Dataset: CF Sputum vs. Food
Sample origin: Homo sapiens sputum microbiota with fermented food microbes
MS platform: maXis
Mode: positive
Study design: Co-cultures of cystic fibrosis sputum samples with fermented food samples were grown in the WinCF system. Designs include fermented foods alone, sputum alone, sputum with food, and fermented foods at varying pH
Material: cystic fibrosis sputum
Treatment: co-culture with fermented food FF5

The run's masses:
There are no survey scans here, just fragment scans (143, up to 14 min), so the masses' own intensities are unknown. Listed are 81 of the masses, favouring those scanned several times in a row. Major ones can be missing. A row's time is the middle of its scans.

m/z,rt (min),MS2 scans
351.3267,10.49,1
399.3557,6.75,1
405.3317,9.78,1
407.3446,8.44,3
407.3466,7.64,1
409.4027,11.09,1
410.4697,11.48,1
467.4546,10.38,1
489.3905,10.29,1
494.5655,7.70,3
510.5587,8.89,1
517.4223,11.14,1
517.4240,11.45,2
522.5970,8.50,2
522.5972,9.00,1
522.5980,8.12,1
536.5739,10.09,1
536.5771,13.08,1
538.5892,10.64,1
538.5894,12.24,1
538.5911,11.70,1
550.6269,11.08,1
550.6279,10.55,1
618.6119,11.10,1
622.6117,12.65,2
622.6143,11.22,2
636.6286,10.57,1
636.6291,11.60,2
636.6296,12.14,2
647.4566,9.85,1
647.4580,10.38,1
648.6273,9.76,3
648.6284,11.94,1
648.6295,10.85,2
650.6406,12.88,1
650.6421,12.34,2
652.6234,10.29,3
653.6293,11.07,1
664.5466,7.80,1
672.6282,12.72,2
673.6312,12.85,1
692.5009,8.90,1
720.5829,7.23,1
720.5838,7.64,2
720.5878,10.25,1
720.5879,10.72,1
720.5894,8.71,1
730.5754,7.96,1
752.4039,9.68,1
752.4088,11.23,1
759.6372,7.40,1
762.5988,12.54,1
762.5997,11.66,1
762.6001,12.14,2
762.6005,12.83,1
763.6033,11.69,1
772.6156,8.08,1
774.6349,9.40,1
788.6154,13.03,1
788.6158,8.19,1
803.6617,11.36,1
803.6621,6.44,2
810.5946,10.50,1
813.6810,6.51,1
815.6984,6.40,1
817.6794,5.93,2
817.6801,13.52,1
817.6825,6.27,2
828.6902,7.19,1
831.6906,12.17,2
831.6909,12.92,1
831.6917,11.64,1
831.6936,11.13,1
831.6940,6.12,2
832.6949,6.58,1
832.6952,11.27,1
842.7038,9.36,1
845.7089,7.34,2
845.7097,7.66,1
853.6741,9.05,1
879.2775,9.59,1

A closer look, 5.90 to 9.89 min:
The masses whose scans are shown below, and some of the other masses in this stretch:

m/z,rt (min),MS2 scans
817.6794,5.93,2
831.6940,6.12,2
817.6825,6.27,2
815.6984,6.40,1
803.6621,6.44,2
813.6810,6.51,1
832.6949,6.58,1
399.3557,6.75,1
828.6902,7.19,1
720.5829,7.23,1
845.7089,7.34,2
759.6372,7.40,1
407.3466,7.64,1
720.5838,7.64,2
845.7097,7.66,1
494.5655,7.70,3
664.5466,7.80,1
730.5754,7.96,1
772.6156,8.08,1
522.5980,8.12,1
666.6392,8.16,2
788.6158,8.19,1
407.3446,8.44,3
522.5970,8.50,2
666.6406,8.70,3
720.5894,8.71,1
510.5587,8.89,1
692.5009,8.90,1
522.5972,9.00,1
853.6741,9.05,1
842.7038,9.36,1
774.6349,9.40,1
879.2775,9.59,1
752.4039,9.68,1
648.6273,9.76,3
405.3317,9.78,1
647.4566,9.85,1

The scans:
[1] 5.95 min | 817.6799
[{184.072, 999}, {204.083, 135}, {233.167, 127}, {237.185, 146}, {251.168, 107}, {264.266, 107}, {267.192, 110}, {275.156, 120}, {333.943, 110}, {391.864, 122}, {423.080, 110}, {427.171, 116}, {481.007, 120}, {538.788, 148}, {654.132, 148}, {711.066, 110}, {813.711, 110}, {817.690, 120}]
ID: Best ion formula, uncertain: C46H94N2O7P+. A better scan would help confirm this.

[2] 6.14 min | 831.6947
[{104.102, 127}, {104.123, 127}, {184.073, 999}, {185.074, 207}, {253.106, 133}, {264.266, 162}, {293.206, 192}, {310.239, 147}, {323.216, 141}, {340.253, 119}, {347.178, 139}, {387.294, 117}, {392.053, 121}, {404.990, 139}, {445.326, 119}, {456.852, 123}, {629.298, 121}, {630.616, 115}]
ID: A weak lead: SM 42:1;O3, C47H95N2O7P, [M+H]+.

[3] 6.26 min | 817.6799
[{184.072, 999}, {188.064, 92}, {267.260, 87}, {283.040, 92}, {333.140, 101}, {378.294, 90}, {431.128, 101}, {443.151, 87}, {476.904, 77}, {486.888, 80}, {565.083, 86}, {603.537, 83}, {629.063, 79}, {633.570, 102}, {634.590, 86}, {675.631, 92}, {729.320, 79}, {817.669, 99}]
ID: Best ion formula, uncertain: C46H94N2O7P+.

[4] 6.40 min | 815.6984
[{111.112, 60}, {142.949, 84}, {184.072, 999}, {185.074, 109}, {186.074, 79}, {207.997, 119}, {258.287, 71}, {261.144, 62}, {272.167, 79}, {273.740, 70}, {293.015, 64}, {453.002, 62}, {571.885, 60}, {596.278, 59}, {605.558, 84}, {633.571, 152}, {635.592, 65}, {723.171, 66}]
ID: sphingomyelin; SM 42:1;O2; C47H95N2O6P; [M+H]+. Sum composition; the individual chains are not resolved.
Peak assignments:
633.571 = C36H78N2O4P+

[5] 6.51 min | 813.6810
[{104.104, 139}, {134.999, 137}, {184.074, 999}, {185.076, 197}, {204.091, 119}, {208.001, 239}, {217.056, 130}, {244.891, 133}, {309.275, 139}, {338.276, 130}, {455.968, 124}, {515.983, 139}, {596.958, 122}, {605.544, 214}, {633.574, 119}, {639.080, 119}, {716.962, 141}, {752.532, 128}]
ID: sphingomyelin; SM 42:2;O2; C47H93N2O6P; [M+H]+. Sum composition; the individual chains are not resolved.
Peak assignments:
208.001 = C5H7NO6P+

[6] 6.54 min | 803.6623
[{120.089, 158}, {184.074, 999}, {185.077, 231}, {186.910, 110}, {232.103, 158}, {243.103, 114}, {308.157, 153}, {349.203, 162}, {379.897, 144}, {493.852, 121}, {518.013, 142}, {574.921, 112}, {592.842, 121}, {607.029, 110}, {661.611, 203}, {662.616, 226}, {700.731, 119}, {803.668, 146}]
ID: Best ion formula, uncertain: C45H92N2O7P+. A better scan would help confirm this.

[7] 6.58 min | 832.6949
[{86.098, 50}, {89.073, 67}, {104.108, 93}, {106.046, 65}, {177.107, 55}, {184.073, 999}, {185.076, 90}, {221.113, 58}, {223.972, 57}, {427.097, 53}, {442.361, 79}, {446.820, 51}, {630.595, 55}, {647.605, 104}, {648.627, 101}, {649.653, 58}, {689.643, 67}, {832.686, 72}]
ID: Best ion formula, uncertain: C47H96N2O7P+.

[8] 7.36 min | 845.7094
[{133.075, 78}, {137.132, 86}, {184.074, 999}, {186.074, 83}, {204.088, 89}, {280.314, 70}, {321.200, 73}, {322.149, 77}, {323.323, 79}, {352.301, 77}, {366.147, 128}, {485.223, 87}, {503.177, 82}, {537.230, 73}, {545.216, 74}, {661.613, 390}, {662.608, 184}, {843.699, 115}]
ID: Likely the lipid PC O-40:2 (C48H94NO7P, [M+NH4]+).
Peak assignments:
662.608 = C42H80NO4+
352.301 = C25H38N+
137.132 = C10H17+

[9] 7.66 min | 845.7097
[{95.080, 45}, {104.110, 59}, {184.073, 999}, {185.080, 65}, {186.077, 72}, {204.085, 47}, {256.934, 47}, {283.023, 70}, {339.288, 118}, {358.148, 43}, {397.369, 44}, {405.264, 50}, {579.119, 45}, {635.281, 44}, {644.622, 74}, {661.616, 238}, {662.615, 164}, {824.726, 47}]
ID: Best ion formula, uncertain: C48H98N2O7P+.
Peak assignments:
661.616 = C43H81O4+
397.369 = C25H49O3+

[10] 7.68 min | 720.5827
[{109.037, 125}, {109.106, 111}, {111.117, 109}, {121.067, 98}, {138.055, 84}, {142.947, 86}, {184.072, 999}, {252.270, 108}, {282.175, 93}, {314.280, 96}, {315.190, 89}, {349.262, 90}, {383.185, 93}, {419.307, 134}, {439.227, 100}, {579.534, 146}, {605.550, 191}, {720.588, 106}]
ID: By mass alone: 138.055 C7H8NO2+, 111.117 C8H15+.

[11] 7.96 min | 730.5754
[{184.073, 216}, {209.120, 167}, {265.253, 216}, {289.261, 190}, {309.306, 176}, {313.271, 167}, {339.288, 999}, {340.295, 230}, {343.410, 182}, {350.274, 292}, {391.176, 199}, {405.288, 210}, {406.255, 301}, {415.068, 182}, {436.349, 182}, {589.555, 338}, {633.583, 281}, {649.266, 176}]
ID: Best ion formula, uncertain: C41H81NO7P+.

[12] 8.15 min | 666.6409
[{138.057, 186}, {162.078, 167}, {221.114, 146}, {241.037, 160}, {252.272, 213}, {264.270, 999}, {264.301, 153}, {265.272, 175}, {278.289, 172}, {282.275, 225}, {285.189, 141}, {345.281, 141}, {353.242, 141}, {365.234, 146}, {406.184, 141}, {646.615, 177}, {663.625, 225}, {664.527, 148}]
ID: Best ion formula, uncertain: C42H84NO4+. Much of the strong signal is not assigned to this ion.

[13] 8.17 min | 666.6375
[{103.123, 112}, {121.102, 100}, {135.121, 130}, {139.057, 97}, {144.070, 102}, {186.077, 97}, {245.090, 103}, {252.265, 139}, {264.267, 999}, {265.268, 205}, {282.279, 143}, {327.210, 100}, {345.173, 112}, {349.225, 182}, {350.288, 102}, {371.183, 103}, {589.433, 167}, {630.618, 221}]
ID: Best ion formula, uncertain: C42H84NO4+.

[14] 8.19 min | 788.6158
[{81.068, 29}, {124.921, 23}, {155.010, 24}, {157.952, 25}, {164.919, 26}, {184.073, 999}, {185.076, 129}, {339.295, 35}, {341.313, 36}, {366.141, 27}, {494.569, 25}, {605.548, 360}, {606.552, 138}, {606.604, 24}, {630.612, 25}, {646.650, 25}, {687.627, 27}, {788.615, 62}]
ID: Level 3: PC 36:1 | C44H86NO8P | [M+H]+. Only the total of carbons and double bonds is known.
Peak assignments:
788.615 = C44H87NO8P+ (precursor)
605.548 = C39H73O4+

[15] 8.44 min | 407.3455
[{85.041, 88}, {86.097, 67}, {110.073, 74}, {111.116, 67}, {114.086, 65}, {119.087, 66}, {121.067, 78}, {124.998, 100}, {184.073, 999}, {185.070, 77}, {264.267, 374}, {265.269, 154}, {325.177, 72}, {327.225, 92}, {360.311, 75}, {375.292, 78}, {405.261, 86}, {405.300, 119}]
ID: By mass alone: 111.116 C8H15+, 86.097 C5H12N+.

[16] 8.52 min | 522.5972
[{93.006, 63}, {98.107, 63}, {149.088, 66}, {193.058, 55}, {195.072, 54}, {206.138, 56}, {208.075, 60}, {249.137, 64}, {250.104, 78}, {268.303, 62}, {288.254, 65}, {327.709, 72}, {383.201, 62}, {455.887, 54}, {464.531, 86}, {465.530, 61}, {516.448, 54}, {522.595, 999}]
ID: Best ion formula, uncertain: C36H76N+.

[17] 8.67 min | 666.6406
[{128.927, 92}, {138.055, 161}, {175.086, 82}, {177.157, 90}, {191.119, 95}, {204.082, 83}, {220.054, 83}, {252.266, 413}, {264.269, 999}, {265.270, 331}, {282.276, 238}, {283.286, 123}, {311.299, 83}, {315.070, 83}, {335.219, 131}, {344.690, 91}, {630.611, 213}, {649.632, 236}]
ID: Likely the lipid Cer 42:1;O3 (C42H83NO4, [M+H]+).

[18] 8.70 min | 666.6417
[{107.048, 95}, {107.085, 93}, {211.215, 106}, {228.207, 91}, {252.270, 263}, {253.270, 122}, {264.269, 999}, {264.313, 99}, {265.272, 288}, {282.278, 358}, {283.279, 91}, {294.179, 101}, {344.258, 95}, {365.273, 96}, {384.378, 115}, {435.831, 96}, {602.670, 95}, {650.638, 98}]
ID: Likely the lipid Cer 42:1;O3 (C42H83NO4, [M+H]+).
Peak assignments:
252.270 = C17H34N+
107.085 = C8H11+

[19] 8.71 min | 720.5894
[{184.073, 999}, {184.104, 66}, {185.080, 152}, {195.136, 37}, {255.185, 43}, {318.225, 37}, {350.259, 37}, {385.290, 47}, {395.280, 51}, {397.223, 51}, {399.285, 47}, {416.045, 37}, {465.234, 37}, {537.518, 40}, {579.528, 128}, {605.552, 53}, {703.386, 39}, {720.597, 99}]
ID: ether phosphatidylcholine; PC O-32:0; C40H82NO7P; [M+H]+.
Peak assignments:
720.597 = C40H83NO7P+ (precursor)
605.552 = C39H73O4+

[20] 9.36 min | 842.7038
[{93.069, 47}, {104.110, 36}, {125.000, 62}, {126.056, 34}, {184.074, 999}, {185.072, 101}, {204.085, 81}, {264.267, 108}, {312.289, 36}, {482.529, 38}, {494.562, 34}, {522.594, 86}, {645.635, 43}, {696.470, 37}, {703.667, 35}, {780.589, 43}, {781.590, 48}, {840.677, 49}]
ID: Precursor ion composition C49H97NO7P+; no structure assigned.
Peak assignments:
125.000 = C2H6O4P+
93.069 = C7H9+

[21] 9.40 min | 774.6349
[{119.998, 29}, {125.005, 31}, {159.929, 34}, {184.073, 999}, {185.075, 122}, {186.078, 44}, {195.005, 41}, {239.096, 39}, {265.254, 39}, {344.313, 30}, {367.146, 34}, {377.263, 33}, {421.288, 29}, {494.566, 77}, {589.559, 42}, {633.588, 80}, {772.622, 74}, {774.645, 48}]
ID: Level 3: PC O-36:1 | C44H88NO7P | [M+H]+. Sum composition; the individual chains are not resolved.
Peak assignments:
774.645 = C44H89NO7P+ (precursor)
494.566 = C34H72N+
195.005 = C5H8O6P+

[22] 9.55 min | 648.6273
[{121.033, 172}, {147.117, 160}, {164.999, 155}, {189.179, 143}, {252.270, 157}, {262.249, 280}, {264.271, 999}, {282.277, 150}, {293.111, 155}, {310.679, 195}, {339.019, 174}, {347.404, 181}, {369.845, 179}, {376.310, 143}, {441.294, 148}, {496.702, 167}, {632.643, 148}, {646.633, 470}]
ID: Best ion formula, uncertain: C42H82NO3+. Much of the strong signal is not assigned to this ion.

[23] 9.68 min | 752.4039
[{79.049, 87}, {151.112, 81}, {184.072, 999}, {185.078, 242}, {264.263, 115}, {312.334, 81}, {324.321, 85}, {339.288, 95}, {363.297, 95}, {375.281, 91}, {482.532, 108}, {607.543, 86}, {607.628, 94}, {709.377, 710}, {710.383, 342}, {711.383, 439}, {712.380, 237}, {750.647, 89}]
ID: By mass alone: 151.112 C10H15O+.

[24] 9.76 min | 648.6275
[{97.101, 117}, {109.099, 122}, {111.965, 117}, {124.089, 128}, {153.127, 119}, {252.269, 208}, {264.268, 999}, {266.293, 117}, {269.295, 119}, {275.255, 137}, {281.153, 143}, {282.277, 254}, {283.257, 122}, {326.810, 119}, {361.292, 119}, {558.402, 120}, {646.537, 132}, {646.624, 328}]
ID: The fragments point to ceramide: Cer 18:1;O2/24:1, C42H81NO3, [M+H]+. Double-bond positions are not determined.
Peak assignments:
252.269 = C17H34N+
153.127 = C10H17O+
97.101 = C7H13+

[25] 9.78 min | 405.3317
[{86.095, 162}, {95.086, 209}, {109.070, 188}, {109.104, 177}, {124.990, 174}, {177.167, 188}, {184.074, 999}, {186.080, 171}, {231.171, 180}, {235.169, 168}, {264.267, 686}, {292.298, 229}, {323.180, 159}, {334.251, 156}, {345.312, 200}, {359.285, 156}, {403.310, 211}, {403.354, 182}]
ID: Precursor loses C2H4O2 to 345.312. By mass alone: 95.086 C7H11+.

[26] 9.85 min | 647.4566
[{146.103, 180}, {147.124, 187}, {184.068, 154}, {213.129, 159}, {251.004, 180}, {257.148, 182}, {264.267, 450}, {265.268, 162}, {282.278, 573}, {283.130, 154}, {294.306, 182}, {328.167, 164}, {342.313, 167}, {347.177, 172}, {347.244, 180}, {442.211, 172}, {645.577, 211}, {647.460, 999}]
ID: By mass alone: 147.124 C5H15N4O+.

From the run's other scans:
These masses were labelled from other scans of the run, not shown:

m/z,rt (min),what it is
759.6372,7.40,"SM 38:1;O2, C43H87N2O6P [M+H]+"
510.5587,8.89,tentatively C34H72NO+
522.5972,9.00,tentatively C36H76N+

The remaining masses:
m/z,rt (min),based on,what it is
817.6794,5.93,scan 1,tentatively C46H94N2O7P+
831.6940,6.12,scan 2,"tentatively SM 42:1;O3, C47H95N2O7P [M+H]+"
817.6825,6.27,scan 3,tentatively C46H94N2O7P+
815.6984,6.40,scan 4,"SM 42:1;O2, C47H95N2O6P [M+H]+"
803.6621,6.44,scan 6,tentatively C45H92N2O7P+
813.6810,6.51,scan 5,"SM 42:2;O2, C47H93N2O6P [M+H]+"
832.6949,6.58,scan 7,perhaps an isotope peak of C47H96N2O7P+
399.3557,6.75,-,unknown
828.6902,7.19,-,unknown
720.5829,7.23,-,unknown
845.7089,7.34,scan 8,"likely PC O-40:2, C48H94NO7P [M+NH4]+"
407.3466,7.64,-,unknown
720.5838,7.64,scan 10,unknown
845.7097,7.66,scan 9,tentatively C48H98N2O7P+
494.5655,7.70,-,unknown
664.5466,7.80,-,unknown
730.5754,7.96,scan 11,tentatively C41H81NO7P+
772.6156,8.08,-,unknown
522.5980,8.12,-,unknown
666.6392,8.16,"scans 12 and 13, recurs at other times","tentatively C42H84NO4+ (the spectrum may be mixed) (perhaps background, or a peak's tail)"
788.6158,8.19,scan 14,"PC 36:1, C44H86NO8P [M+H]+"
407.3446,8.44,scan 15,unknown
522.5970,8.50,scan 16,tentatively C36H76N+
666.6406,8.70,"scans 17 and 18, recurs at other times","likely Cer 42:1;O3, C42H83NO4 [M+H]+ (perhaps background, or a peak's tail)"
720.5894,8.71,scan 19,"PC O-32:0, C40H82NO7P [M+H]+"
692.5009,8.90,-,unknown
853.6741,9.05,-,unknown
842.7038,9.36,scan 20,C49H97NO7P+
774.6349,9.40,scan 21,"PC O-36:1, C44H88NO7P [M+H]+"
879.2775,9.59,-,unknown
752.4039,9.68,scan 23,unknown
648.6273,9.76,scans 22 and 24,"Cer 18:1;O2/24:1, C42H81NO3 [M+H]+"
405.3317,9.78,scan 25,unknown
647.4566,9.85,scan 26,unknown